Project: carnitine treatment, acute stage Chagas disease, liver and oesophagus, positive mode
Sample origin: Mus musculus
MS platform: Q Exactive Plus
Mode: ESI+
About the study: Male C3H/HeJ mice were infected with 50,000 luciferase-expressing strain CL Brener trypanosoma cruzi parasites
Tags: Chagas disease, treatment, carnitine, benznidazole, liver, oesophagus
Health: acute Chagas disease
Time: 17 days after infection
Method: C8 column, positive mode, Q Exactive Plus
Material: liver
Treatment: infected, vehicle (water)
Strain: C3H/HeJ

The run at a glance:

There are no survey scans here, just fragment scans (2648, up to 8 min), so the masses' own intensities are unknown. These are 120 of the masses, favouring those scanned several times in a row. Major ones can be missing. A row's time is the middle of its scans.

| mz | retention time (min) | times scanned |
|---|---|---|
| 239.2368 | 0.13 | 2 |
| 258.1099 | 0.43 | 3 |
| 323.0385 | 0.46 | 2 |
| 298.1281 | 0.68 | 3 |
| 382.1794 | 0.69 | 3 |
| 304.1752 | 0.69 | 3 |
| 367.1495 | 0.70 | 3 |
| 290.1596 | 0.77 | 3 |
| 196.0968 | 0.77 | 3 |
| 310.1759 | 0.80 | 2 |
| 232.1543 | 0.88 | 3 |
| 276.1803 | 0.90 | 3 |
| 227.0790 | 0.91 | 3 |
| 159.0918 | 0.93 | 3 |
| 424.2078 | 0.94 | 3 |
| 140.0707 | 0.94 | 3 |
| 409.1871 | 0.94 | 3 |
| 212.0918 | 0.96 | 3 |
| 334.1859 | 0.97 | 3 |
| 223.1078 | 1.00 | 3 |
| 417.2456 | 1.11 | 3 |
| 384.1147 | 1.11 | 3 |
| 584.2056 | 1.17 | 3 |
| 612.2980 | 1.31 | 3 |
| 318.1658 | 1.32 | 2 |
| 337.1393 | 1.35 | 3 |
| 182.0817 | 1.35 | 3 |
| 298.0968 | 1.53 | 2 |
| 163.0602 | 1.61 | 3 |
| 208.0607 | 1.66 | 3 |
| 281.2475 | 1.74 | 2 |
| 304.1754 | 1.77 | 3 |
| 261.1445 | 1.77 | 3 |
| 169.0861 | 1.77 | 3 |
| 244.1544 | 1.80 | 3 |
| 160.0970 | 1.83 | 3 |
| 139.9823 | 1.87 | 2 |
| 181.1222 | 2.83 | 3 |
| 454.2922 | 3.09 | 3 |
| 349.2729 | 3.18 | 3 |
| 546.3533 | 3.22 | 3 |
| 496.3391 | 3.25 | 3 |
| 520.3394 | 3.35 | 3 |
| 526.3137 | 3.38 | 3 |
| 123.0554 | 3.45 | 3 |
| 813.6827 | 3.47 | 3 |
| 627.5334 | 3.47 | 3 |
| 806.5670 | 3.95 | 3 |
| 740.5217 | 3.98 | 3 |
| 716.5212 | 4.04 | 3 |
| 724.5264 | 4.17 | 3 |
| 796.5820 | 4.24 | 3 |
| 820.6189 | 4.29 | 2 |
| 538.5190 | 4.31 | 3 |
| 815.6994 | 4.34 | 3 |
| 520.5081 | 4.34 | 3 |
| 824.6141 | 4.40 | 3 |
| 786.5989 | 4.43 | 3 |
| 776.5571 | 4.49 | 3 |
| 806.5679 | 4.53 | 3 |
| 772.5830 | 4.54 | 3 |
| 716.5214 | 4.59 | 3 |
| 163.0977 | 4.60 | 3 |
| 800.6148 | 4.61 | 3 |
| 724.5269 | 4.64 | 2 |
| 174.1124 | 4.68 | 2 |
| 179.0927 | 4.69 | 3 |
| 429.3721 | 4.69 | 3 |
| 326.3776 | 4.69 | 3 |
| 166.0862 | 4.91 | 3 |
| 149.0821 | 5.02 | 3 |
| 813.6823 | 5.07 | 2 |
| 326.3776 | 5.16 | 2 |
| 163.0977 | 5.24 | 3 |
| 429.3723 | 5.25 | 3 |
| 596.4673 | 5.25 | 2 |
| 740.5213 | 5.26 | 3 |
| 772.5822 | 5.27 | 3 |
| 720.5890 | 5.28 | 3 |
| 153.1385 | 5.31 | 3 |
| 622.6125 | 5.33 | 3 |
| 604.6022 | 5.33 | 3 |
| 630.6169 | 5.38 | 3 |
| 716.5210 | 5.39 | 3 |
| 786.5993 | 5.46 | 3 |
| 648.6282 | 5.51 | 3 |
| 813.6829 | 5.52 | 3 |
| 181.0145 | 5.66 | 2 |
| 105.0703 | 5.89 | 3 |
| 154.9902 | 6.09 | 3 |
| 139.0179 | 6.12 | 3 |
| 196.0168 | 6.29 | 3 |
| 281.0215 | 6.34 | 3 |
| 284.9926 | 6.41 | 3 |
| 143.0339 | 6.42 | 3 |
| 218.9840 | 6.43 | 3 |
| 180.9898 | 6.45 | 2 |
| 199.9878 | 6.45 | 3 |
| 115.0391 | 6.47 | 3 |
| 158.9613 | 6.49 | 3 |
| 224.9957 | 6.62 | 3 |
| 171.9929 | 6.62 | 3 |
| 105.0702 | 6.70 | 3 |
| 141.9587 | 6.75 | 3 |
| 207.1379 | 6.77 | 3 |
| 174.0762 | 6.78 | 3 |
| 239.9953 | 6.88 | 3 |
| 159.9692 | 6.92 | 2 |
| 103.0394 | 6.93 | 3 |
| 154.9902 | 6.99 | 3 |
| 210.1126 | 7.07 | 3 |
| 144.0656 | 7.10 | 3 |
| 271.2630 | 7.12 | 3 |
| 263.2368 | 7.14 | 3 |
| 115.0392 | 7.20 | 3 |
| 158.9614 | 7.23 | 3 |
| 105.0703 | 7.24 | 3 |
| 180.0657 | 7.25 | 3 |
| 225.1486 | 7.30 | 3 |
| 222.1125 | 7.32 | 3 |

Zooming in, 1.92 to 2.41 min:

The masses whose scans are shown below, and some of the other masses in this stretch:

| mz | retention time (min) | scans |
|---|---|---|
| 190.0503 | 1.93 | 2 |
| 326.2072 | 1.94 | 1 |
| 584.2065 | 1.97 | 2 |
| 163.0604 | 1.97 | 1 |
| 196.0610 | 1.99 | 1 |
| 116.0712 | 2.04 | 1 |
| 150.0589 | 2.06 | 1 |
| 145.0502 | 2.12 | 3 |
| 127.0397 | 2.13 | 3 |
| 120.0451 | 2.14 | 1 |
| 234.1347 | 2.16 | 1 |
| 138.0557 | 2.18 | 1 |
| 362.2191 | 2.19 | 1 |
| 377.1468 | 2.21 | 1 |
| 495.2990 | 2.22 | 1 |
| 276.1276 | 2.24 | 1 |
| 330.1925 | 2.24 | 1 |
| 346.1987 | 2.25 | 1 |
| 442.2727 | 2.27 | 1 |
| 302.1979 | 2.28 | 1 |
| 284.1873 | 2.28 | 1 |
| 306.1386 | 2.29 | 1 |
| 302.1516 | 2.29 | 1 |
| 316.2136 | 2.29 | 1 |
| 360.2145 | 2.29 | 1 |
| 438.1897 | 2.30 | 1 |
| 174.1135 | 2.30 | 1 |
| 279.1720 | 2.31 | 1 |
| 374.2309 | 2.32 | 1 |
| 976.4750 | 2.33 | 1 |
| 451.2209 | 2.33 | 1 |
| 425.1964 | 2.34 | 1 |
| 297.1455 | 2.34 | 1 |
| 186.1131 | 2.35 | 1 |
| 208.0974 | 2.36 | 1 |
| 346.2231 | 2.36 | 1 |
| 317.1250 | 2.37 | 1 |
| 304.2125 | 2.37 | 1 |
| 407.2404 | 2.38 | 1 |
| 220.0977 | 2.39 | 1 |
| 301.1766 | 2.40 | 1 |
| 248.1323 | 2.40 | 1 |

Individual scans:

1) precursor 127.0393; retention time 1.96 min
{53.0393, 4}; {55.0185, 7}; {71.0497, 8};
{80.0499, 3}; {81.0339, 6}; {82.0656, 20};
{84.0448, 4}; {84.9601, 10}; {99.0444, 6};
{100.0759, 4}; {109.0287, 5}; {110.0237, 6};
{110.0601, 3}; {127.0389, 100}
Tentative composition C6H7O3+.

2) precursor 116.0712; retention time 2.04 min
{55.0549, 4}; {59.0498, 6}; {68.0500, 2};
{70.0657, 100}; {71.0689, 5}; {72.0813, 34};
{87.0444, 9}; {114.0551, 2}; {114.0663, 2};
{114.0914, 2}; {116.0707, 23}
Tentatively Proline, O=C(O)C1CCCN1 (C5H9NO2, [M+H]+). Confidence 0.68. Class: Carboxylic acids and derivatives.
Ranked candidates for C5H9NO2 [M+H]+:
Proline, O=C(O)C1CCCN1 (0.68)
2-imino-3-methylbutanoic acid, CC(C)C(=N)C(=O)O (0.04)
2-(prop-1-enylamino)acetic acid, CC=CNCC(=O)O (0.03)
something else (0.25)
Peaks:
m/z 59.0498 C3H7O+ (C2H3NO lost)
m/z 70.0657 C4H8N+ (CH2O2 lost)
m/z 72.0813 C4H10N+ (CO2 lost)
m/z 87.0444 C4H7O2+ (CH3N lost)
m/z 116.0707 C5H10NO2+ (precursor)

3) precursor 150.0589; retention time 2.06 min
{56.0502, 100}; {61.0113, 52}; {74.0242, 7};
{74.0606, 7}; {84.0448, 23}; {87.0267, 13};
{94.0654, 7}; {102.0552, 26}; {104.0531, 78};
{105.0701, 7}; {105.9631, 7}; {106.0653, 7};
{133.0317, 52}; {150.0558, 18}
Formula C5H11NO2S, ion [M+H]+. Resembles Methionine (CSCCC(N)C(=O)O) but not peak for peak; possibly an isomer. (Carboxylic acids and derivatives).
Peaks:
m/z 56.0502 C3H6N+ (C2H6O2S lost)
m/z 61.0113 C2H5S+ (C3H7NO2 lost)
m/z 74.0242 C2H4NO2+ (C3H8S lost)
m/z 74.0606 C3H8NO+ (C2H4OS lost)
m/z 84.0448 C4H6NO+
m/z 87.0267 C4H7S+ (CH5NO2 lost)
m/z 102.0552 C4H8NO2+ (CH4S lost)
m/z 104.0531 C4H10NS+ (CH2O2 lost)
m/z 133.0317 C5H9O2S+ (NH3 lost)

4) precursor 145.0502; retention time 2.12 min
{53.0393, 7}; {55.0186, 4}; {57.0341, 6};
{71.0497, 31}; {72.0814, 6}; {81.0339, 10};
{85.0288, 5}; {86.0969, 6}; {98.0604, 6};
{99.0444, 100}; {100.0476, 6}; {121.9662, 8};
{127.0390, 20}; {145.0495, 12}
Composition C6H9O4+; not identified further. Confidence 1.00.
Peaks:
m/z 53.0393 C4H5+ (C2H4O4 lost)
m/z 55.0186 C3H3O+ (C3H6O3 lost)
m/z 57.0341 C3H5O+ (C3H4O3 lost)
m/z 71.0497 C4H7O+ (C2H2O3 lost)
m/z 81.0339 C5H5O+ (CH2O2 + H2O lost)
m/z 85.0288 C4H5O2+ (C2H4O2 lost)
m/z 99.0444 C5H7O2+ (CH2O2 lost)
m/z 127.0390 C6H7O3+ (H2O lost)
m/z 145.0495 C6H9O4+ (precursor)

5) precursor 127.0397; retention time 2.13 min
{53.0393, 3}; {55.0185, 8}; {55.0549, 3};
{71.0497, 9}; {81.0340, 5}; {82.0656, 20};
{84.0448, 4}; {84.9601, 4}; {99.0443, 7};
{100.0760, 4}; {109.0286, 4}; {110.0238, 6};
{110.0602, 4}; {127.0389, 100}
Mass differences fit H2O to 109.0286, CO to 99.0443, CH2O2 to 81.0340, C2H2O3 to 53.0393. Small ions: 109.0286 C6H5O2+, 99.0443 C5H7O2+, 81.0340 C5H5O+, 71.0497 C4H7O+, 55.0549 C4H7+, 55.0185 C3H3O+, 53.0393 C4H5+.

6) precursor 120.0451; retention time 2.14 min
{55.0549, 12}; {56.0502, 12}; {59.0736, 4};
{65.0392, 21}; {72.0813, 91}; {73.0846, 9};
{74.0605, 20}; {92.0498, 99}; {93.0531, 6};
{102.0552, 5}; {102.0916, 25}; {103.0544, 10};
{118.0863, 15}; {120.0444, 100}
Mass differences fit CO to 92.0498. Small ions: 92.0498 C6H6N+, 65.0392 C5H5+, 56.0502 C3H6N+, 55.0549 C4H7+.

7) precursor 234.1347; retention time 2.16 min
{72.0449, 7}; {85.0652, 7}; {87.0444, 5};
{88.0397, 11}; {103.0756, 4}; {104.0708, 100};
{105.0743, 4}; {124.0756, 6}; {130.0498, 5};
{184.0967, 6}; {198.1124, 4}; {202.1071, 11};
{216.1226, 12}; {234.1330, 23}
Tentatively Methyl pantothenate, COC(=O)CCNC(=O)C(O)C(C)(C)CO (C10H19NO5, [M+H]+). Confidence 0.65. Class: Carboxylic acids and derivatives.
Ranked candidates for C10H19NO5 [M+H]+:
Methyl pantothenate, COC(=O)CCNC(=O)C(O)C(C)(C)CO (0.65)
something else (0.35)
Peaks:
m/z 72.0449 C3H6NO+ (C7H14O4 lost)
m/z 85.0652 C5H9O+ (C5H11NO4 lost)
m/z 87.0444 C4H7O2+ (C6H13NO3 lost)
m/z 88.0397 C3H6NO2+ (C7H14O3 lost)
m/z 103.0756 C5H11O2+ (C5H9NO3 lost)
m/z 104.0708 C4H10NO2+ (C6H10O3 lost)
m/z 124.0756 C7H10NO+
m/z 130.0498 C5H8NO3+ (C5H12O2 lost)
m/z 184.0967 C9H14NO3+
m/z 202.1071 C9H16NO4+ (CH4O lost)
m/z 216.1226 C10H18NO4+ (H2O lost)
m/z 234.1330 C10H20NO5+ (precursor)

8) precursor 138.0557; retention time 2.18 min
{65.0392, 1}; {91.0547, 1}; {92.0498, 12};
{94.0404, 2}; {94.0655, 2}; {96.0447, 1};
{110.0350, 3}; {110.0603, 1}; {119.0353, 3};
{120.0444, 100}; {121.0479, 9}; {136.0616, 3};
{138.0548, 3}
Composition C7H8NO2+; not identified further. Confidence 1.00.
Peaks:
m/z 92.0498 C6H6N+ (CH2O2 lost)
m/z 120.0444 C7H6NO+ (H2O lost)
m/z 138.0548 C7H8NO2+ (precursor)

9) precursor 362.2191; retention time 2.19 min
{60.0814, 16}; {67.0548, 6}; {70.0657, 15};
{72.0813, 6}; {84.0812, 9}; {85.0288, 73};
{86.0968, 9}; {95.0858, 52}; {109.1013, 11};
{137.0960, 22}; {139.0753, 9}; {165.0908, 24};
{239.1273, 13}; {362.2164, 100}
Lipid CAR 10:1;O3 (C17H31NO7, [M+H]+); chains and positions are not fixed. Confidence 0.97.
Peaks:
m/z 60.0814 C3H10N+
m/z 67.0548 C5H7+
m/z 70.0657 C4H8N+
m/z 72.0813 C4H10N+
m/z 84.0812 C5H10N+
m/z 85.0288 C4H5O2+
m/z 86.0968 C5H12N+
m/z 95.0858 C7H11+
m/z 109.1013 C8H13+
m/z 137.0960 C9H13O+
m/z 139.0753 C8H11O2+
m/z 165.0908 C10H13O2+
m/z 362.2164 C17H32NO7+ (precursor)

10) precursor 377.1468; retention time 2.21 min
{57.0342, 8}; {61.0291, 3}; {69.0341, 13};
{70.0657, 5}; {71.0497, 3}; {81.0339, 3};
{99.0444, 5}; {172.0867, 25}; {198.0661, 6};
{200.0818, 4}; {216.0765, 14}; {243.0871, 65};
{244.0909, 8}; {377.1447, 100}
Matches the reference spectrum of Riboflavin. Formula C17H20N4O6, ion [M+H]+, structure Cc1cc2nc3c(=O)[nH]c(=O)nc-3n(CC(O)C(O)C(O)CO)c2cc1C. (Pteridines and derivatives).
Peaks:
m/z 57.0342 C3H5O+
m/z 61.0291 C2H5O2+
m/z 69.0341 C4H5O+
m/z 71.0497 C4H7O+
m/z 81.0339 C5H5O+
m/z 99.0444 C5H7O2+
m/z 172.0867 C10H10N3+
m/z 198.0661 C11H8N3O+ (C6H13NO5 lost)
m/z 200.0818 C11H10N3O+ (C6H11NO5 lost)
m/z 216.0765 C11H10N3O2+ (C6H11NO4 lost)
m/z 377.1447 C17H21N4O6+ (precursor)

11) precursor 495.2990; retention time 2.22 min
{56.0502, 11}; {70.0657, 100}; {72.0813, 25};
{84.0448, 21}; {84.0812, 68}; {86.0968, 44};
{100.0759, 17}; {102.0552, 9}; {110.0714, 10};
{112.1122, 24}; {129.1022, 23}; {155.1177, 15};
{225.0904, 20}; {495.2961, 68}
C28H39N4O4+; most likely C28H38N4O4 as [M+H]+. No structure assigned. Confidence 0.78.
Ranked candidates for C28H38N4O4 [M+H]+:
O=C1CC2NCCCNCCCCN(CCCN1)C(=O)CCc1ccc(O)c(c1)Oc1ccc2cc1 (in silico) (0.17)
something else (0.83)
Peaks:
m/z 56.0502 C3H6N+
m/z 70.0657 C4H8N+
m/z 72.0813 C4H10N+
m/z 84.0448 C4H6NO+
m/z 84.0812 C5H10N+
m/z 86.0968 C5H12N+
m/z 100.0759 C5H10NO+
m/z 102.0552 C4H8NO2+
m/z 110.0714 C5H8N3+
m/z 112.1122 C7H14N+
m/z 129.1022 C6H13N2O+
m/z 155.1177 C8H15N2O+
m/z 225.0904 C13H11N3O+•
m/z 495.2961 C28H39N4O4+ (precursor)

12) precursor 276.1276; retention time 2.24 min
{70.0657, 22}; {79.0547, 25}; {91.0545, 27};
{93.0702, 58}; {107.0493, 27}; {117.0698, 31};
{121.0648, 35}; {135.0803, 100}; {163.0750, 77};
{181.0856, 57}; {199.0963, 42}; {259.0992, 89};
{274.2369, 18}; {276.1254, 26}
Tentative composition C12H22NO4S+. Confidence 0.88.
Peaks:
m/z 79.0547 C6H7+ (C6H15NO4S lost)
m/z 91.0545 C7H7+
m/z 93.0702 C7H9+ (C5H13NO4S lost)
m/z 107.0493 C7H7O+
m/z 117.0698 C9H9+
m/z 121.0648 C8H9O+
m/z 135.0803 C9H11O+
m/z 163.0750 C10H11O2+
m/z 181.0856 C10H13O3+
m/z 199.0963 C10H15O4+ (C2H7NS lost)
m/z 276.1254 C12H22NO4S+ (precursor)

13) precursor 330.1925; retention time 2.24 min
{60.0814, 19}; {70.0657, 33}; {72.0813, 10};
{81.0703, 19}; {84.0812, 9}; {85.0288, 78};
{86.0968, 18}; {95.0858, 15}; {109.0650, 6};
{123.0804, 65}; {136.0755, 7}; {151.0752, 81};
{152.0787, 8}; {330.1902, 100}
Level 3: CAR 9:2;O2 | C16H27NO6 | [M+H]+.
Peaks:
m/z 60.0814 C3H10N+
m/z 70.0657 C4H8N+
m/z 72.0813 C4H10N+
m/z 81.0703 C6H9+
m/z 84.0812 C5H10N+
m/z 85.0288 C4H5O2+
m/z 86.0968 C5H12N+
m/z 95.0858 C7H11+
m/z 109.0650 C7H9O+
m/z 123.0804 C8H11O+
m/z 136.0755 C8H10NO+ (C8H18O5 lost)
m/z 151.0752 C9H11O2+ (C7H17NO4 lost)
m/z 330.1902 C16H28NO6+ (precursor)

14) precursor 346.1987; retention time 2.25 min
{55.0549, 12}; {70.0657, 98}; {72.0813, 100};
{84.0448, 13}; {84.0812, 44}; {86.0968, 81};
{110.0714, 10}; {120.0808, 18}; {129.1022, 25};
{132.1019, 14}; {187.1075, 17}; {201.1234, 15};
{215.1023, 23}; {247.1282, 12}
Tentative composition C15H28N3O6+. Confidence 0.69.
Peaks:
m/z 55.0549 C4H7+
m/z 70.0657 C4H8N+
m/z 72.0813 C4H10N+
m/z 84.0448 C4H6NO+
m/z 84.0812 C5H10N+
m/z 86.0968 C5H12N+
m/z 110.0714 C5H8N3+
m/z 120.0808 C8H10N+
m/z 129.1022 C6H13N2O+
m/z 132.1019 C6H14NO2+
m/z 187.1075 C8H15N2O3+ (C7H13NO3 lost)
m/z 201.1234 C9H17N2O3+ (C6H11NO3 lost)
m/z 215.1023 C9H15N2O4+ (C6H13NO2 lost)
m/z 247.1282 C10H19N2O5+ (C5H9NO lost)

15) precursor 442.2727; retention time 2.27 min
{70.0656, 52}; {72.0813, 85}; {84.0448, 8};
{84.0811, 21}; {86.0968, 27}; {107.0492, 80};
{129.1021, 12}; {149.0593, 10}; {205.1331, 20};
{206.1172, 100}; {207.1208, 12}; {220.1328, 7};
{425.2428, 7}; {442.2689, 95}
Tentative formulas, best first: C22H40N3O4S+, score 0.86. Top candidate: [M+H]+ of C22H39N3O4S. If C22H40N3O4S+: fragments: 220.1328 C13H18NO2+, 206.1172 C12H16NO2+, 205.1331 C12H17N2O+, 149.0593 C9H9O2+, 129.1021 C6H13N2O+, 107.0492 C7H7O+, 86.0968 C5H12N+, 84.0811 C5H10N+, 84.0448 C4H6NO+, 72.0813 C4H10N+, 70.0656 C4H8N+.

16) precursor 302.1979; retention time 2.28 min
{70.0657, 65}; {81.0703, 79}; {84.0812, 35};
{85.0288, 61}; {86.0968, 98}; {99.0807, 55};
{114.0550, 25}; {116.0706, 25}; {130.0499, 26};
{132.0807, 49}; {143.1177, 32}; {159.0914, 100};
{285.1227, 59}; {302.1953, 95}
Small ions: 159.0914 C10H11N2+, 130.0499 C5H8NO3+, 116.0706 C5H10NO2+, 114.0550 C5H8NO2+, 99.0807 C6H11O+, 86.0968 C5H12N+, 85.0288 C4H5O2+, 84.0812 C5H10N+, 81.0703 C6H9+, 70.0657 C4H8N+. Possible markers: 159.0914 (tryptophan immonium), 86.0968 (leucine or isoleucine immonium), 84.0812 (lysine or pipecolate immonium).

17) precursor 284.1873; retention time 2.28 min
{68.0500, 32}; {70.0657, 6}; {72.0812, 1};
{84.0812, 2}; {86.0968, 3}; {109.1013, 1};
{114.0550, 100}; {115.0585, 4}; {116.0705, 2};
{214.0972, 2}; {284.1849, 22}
Small ions: 114.0550 C5H8NO2+, 70.0657 C4H8N+, 68.0500 C4H6N+.

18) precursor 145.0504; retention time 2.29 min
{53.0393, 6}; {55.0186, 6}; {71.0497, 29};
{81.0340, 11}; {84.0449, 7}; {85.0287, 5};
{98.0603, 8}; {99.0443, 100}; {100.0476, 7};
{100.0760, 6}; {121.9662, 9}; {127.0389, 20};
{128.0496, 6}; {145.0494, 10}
Mass differences fit CH2O2 to 99.0443, CH2O2 + H2O to 81.0340, C2H2O3 to 71.0497. Small ions: 128.0496 C9H6N+, 99.0443 C5H7O2+, 84.0449 C4H6NO+, 81.0340 C5H5O+, 71.0497 C4H7O+, 55.0186 C3H3O+, 53.0393 C4H5+.

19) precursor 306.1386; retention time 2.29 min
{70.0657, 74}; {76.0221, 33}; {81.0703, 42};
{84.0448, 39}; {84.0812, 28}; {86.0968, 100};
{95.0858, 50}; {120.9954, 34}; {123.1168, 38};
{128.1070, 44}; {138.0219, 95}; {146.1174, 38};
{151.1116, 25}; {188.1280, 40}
Small ions: 123.1168 C9H15+, 95.0858 C7H11+, 86.0968 C5H12N+, 84.0812 C5H10N+, 84.0448 C4H6NO+, 81.0703 C6H9+, 70.0657 C4H8N+. Possible markers: 86.0968 (leucine or isoleucine immonium), 84.0812 (lysine or pipecolate immonium), 84.0448 (glutamate or glutamine fragment).

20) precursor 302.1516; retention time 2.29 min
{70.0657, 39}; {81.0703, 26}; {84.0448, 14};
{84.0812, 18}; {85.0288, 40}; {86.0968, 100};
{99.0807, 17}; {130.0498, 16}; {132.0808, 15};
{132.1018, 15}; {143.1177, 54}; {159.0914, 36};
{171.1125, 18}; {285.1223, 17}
Tentative formulas, best first: C13H24N3O3S+, score 0.54. Top candidate: [M+H]+ of C13H23N3O3S. If C13H24N3O3S+: peaks explained: 171.1125 C8H15N2O2+, 159.0914 C10H11N2+, 143.1177 C7H15N2O+, 132.1018 C6H14NO2+, 132.0808 C9H10N+, 130.0498 C5H8NO3+, 99.0807 C6H11O+, 86.0968 C5H12N+, 85.0288 C4H5O2+, 84.0812 C5H10N+, 84.0448 C4H6NO+, 81.0703 C6H9+, 70.0657 C4H8N+.

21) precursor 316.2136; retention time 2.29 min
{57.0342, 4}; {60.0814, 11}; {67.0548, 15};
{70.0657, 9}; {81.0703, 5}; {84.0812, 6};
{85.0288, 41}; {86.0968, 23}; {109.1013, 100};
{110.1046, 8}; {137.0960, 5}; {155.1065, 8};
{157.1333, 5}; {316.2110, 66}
Small ions: 109.1013 C8H13+, 86.0968 C5H12N+, 85.0288 C4H5O2+, 84.0812 C5H10N+, 70.0657 C4H8N+, 67.0548 C5H7+, 60.0814 C3H10N+. Possible markers: 86.0968 (leucine or isoleucine immonium), 85.0288 (the acylcarnitine marker).

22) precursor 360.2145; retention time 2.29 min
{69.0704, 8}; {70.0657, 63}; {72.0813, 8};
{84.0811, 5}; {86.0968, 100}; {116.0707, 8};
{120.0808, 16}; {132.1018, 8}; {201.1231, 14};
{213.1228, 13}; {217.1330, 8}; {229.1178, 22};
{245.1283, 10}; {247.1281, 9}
C16H30N3O6+; most likely C16H29N3O6 as [M+H]+. No structure assigned. Confidence 0.97.
Ranked candidates for C16H29N3O6 [M+H]+:
Ile-Asp-Ile, CCC(C)C(N)C(=O)NC(CC(=O)O)C(=O)NC(C(=O)O)C(C)CC (0.13)
Leu-Asp-Ile, CCC(C)C(NC(=O)C(CC(=O)O)NC(=O)C(N)CC(C)C)C(=O)O (0.08)
Ile-Asp-Leu, CCC(C)C(N)C(=O)NC(CC(=O)O)C(=O)NC(CC(C)C)C(=O)O (0.06)
Leu-Asp-Leu, CC(C)CC(N)C(=O)NC(CC(=O)O)C(=O)NC(CC(C)C)C(=O)O (0.06)
something else (0.67)
Peaks:
m/z 69.0704 C5H9+
m/z 70.0657 C4H8N+
m/z 72.0813 C4H10N+
m/z 84.0811 C5H10N+
m/z 86.0968 C5H12N+
m/z 116.0707 C5H10NO2+
m/z 120.0808 C8H10N+
m/z 132.1018 C6H14NO2+
m/z 201.1231 C9H17N2O3+ (C7H13NO3 lost)
m/z 213.1228 C10H17N2O3+ (C6H13NO3 lost)
m/z 217.1330 C13H17N2O+
m/z 229.1178 C10H17N2O4+ (C6H13NO2 lost)
m/z 245.1283 C14H17N2O2+

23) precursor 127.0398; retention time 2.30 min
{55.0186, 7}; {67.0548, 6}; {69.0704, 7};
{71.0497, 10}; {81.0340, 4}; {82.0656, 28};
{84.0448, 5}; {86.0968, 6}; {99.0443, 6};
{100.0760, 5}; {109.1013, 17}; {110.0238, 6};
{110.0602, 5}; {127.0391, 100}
Mass differences fit CO to 99.0443, CH2O2 to 81.0340. Small ions: 99.0443 C5H7O2+, 81.0340 C5H5O+, 71.0497 C4H7O+, 67.0548 C5H7+, 55.0186 C3H3O+.

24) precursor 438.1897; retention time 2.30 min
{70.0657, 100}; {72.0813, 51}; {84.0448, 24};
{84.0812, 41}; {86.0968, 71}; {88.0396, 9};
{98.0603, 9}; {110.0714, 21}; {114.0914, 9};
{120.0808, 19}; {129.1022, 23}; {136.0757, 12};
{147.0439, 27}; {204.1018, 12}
Small ions: 120.0808 C8H10N+, 110.0714 C5H8N3+, 98.0603 C5H8NO+, 88.0396 C3H6NO2+, 86.0968 C5H12N+, 84.0812 C5H10N+, 84.0448 C4H6NO+, 72.0813 C4H10N+, 70.0657 C4H8N+. Possible markers: 120.0808 (phenylalanine immonium), 110.0714 (histidine immonium), 84.0812 (lysine or pipecolate immonium). Tentative formulas, best first: C17H32N3O8S+, score 0.12.

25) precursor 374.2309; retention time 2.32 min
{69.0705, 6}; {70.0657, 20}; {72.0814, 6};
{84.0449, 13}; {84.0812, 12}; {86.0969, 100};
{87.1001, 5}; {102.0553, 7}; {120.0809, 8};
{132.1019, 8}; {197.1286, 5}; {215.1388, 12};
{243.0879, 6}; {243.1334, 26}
Small ions: 120.0809 C8H10N+, 102.0553 C4H8NO2+, 86.0969 C5H12N+, 84.0812 C5H10N+, 84.0449 C4H6NO+, 72.0814 C4H10N+, 70.0657 C4H8N+, 69.0705 C5H9+. Possible markers: 86.0969 (leucine or isoleucine immonium), 70.0657 (proline immonium).

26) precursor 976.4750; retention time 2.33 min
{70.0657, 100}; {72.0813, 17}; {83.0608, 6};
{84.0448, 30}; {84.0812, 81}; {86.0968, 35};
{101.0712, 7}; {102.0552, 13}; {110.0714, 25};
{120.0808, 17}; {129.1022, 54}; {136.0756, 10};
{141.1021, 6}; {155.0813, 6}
Small ions: 120.0808 C8H10N+, 110.0714 C5H8N3+, 102.0552 C4H8NO2+, 101.0712 C4H9N2O+, 86.0968 C5H12N+, 84.0812 C5H10N+, 84.0448 C4H6NO+, 83.0608 C4H7N2+, 72.0813 C4H10N+, 70.0657 C4H8N+. Possible markers: 120.0808 (phenylalanine immonium), 110.0714 (histidine immonium), 86.0968 (leucine or isoleucine immonium).

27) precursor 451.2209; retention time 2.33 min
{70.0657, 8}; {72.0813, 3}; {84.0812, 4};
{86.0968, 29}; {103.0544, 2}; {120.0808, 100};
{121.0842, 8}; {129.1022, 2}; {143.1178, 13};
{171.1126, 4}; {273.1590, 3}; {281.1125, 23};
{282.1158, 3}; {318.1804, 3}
C21H31N4O7+; most likely C21H30N4O7 as [M+H]+. No structure assigned. Confidence 0.99. Class: Polypeptides.
Peaks:
m/z 70.0657 C4H8N+
m/z 86.0968 C5H12N+
m/z 120.0808 C8H10N+
m/z 143.1178 C7H15N2O+
m/z 281.1125 C13H17N2O5+ (C8H14N2O2 lost)

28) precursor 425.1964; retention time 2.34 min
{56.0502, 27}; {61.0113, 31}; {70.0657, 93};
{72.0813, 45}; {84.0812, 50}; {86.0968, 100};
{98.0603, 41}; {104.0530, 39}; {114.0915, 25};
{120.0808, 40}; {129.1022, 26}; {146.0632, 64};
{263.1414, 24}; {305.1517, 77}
Small ions: 120.0808 C8H10N+, 114.0915 C6H12NO+, 98.0603 C5H8NO+, 86.0968 C5H12N+, 84.0812 C5H10N+, 72.0813 C4H10N+, 70.0657 C4H8N+, 56.0502 C3H6N+. Possible markers: 120.0808 (phenylalanine immonium), 84.0812 (lysine or pipecolate immonium), 70.0657 (proline immonium).

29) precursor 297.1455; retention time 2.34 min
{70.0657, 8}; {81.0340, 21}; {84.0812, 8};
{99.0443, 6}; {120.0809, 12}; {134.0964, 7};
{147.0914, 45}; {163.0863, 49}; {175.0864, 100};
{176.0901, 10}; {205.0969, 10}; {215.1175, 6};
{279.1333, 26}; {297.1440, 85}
C14H21N2O5+; most likely C14H20N2O5 as [M+H]+. No structure assigned. Confidence 0.94. Class: Benzimidazoles.
Ranked candidates for C14H20N2O5 [M+H]+:
Cc1cc2[nH]c(=O)n(CC(O)C(O)C(O)CO)c2cc1C (in silico) (0.16)
something else (0.84)
Peaks:
m/z 70.0657 C4H8N+
m/z 81.0340 C5H5O+
m/z 84.0812 C5H10N+
m/z 99.0443 C5H7O2+ (C9H14N2O3 lost)
m/z 120.0809 C8H10N+ (C6H11NO5 lost)
m/z 134.0964 C9H12N+ (C5H9NO5 lost)
m/z 147.0914 C9H11N2+ (C5H10O5 lost)
m/z 163.0863 C9H11N2O+ (C5H10O4 lost)
m/z 175.0864 C10H11N2O+ (C4H10O4 lost)
m/z 205.0969 C11H13N2O2+ (C3H8O3 lost)
m/z 215.1175 C13H15N2O+
m/z 279.1333 C14H19N2O4+ (H2O lost)
m/z 297.1440 C14H21N2O5+ (precursor)

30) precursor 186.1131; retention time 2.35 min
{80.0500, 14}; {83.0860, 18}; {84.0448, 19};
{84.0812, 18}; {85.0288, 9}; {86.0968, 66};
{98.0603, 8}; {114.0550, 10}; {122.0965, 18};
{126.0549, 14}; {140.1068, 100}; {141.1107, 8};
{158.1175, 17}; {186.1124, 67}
Composition C9H16NO3+; not identified further. Confidence 1.00. Class: Carboxylic acids and derivatives. May be an in-source fragment.
Peaks:
m/z 80.0500 C5H6N+ (C4H10O3 lost)
m/z 83.0860 C6H11+ (C3H5NO3 lost)
m/z 84.0448 C4H6NO+ (C5H10O2 lost)
m/z 84.0812 C5H10N+ (C4H6O3 lost)
m/z 85.0288 C4H5O2+ (C5H11NO lost)
m/z 86.0968 C5H12N+ (C4H4O3 lost)
m/z 98.0603 C5H8NO+ (C4H8O2 lost)
m/z 114.0550 C5H8NO2+ (C4H8O lost)
m/z 122.0965 C8H12N+ (CH2O2 + H2O lost)
m/z 126.0549 C6H8NO2+ (C3H8O lost)
m/z 140.1068 C8H14NO+ (CH2O2 lost)
m/z 158.1175 C8H16NO2+ (CO lost)
m/z 186.1124 C9H16NO3+ (precursor)

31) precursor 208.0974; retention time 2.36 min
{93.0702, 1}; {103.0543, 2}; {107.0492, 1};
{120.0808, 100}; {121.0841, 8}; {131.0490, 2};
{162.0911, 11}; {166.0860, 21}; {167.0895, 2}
[M+H]+, C11H13NO3, CC(=O)NC(Cc1ccccc1)C(=O)O, N-acetylphenylalanine [level 2]. Class: Organic acids and derivatives > Carboxylic acids and derivatives.
Peaks:
m/z 93.0702 C7H9+ (C4H5NO3 lost)
m/z 103.0543 C8H7+ (C3H7NO3 lost)
m/z 107.0492 C7H7O+ (C4H7NO2 lost)
m/z 120.0808 C8H10N+ phenylalanine immonium
m/z 131.0490 C9H7O+ (C2H7NO2 lost)
m/z 162.0911 C10H12NO+ (CH2O2 lost)
m/z 166.0860 C9H12NO2+ (C2H2O lost)

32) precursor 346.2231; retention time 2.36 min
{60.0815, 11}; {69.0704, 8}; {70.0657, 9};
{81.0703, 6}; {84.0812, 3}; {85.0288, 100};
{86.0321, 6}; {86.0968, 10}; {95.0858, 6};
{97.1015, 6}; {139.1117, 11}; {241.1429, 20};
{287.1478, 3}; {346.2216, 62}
CAR 10:1;O2, C17H31NO6, [M+H]+; acylcarnitine by its class-specific fragments.
Peaks:
m/z 60.0815 C3H10N+
m/z 69.0704 C5H9+
m/z 70.0657 C4H8N+
m/z 81.0703 C6H9+
m/z 85.0288 C4H5O2+
m/z 86.0968 C5H12N+
m/z 95.0858 C7H11+
m/z 97.1015 C7H13+
m/z 139.1117 C9H15O+
m/z 241.1429 C13H21O4+ (C4H11NO2 lost)
m/z 346.2216 C17H32NO6+ (precursor)

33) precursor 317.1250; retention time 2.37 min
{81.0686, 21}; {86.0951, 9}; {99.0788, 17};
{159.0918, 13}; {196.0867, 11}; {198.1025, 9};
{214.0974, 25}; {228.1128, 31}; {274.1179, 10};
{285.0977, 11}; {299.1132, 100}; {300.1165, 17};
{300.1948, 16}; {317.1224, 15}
Tentative composition C15H17N4O4+. A better scan would help confirm this. Confidence 0.69.
Peaks:
m/z 159.0918 C10H11N2+ (C5H6N2O4 lost)
m/z 196.0867 C12H10N3+ (C3H7NO4 lost)
m/z 198.1025 C12H12N3+ (C3H5NO4 lost)
m/z 214.0974 C12H12N3O+ (C3H5NO3 lost)
m/z 228.1128 C13H14N3O+ (C2H3NO3 lost)
m/z 285.0977 C14H13N4O3+ (CH4O lost)
m/z 299.1132 C15H15N4O3+ (H2O lost)
m/z 317.1224 C15H17N4O4+ (precursor)

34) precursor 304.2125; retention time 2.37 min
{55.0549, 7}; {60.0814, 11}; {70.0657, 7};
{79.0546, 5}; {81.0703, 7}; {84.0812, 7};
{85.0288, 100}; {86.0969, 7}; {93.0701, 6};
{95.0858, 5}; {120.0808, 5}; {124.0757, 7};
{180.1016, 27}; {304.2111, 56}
Lipid: CAR 8:0;O (C15H29NO5, [M+H]+).
Peaks:
m/z 55.0549 C4H7+
m/z 60.0814 C3H10N+
m/z 70.0657 C4H8N+
m/z 79.0546 C6H7+
m/z 81.0703 C6H9+
m/z 84.0812 C5H10N+
m/z 85.0288 C4H5O2+
m/z 86.0969 C5H12N+
m/z 93.0701 C7H9+
m/z 95.0858 C7H11+
m/z 120.0808 C8H10N+
m/z 124.0757 C7H10NO+
m/z 304.2111 C15H30NO5+ (precursor)

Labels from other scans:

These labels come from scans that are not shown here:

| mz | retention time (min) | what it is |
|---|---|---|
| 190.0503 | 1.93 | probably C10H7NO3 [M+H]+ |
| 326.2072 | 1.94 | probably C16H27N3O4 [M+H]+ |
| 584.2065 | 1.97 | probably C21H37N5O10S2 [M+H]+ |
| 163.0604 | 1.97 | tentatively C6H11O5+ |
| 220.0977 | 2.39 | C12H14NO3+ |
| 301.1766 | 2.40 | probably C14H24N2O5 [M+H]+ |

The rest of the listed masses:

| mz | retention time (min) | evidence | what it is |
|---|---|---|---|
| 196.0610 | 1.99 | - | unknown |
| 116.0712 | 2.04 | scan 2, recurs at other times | tentatively Proline, C5H9NO2 [M+H]+ (perhaps background, or a peak's tail) |
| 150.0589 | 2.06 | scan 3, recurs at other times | tentatively Methionine or an isomer, C5H11NO2S [M+H]+ (perhaps background, or a peak's tail) |
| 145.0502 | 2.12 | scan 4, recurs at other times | C6H9O4+ (perhaps background, or a peak's tail) |
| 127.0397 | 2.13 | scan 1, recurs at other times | tentatively C6H7O3+ (perhaps background, or a peak's tail) |
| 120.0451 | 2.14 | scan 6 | unknown |
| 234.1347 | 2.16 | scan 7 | tentatively Methyl pantothenate, C10H19NO5 [M+H]+ |
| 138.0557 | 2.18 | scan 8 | C7H8NO2+ |
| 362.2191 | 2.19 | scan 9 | CAR 10:1;O3, C17H31NO7 [M+H]+ |
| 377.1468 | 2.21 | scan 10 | putatively Riboflavin, C17H20N4O6 [M+H]+ |
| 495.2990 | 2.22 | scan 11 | probably C28H38N4O4 [M+H]+ |
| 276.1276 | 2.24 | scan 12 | tentatively C12H22NO4S+ |
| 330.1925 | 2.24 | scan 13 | CAR 9:2;O2, C16H27NO6 [M+H]+ |
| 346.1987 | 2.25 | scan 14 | tentatively C15H28N3O6+ |
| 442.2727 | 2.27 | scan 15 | unknown |
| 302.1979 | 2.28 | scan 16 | unknown |
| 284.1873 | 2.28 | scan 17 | unknown |
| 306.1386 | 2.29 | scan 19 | unknown |
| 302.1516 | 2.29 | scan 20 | unknown |
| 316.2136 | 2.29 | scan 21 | unknown |
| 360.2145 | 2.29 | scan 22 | probably C16H29N3O6 [M+H]+ |
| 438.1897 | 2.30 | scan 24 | unknown |
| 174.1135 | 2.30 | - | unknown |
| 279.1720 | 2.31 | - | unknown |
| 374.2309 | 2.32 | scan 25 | unknown |
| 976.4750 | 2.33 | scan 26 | unknown |
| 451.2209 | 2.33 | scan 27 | probably C21H30N4O7 [M+H]+ |
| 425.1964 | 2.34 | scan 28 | unknown |
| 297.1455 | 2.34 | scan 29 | probably C14H20N2O5 [M+H]+ |
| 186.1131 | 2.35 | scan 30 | C9H16NO3+ |
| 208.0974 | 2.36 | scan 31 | putatively N-acetylphenylalanine, C11H13NO3 [M+H]+ |
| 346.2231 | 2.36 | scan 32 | CAR 10:1;O2, C17H31NO6 [M+H]+ |
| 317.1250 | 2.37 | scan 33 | tentatively C15H17N4O4+ |
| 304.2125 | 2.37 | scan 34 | CAR 8:0;O, C15H29NO5 [M+H]+ |
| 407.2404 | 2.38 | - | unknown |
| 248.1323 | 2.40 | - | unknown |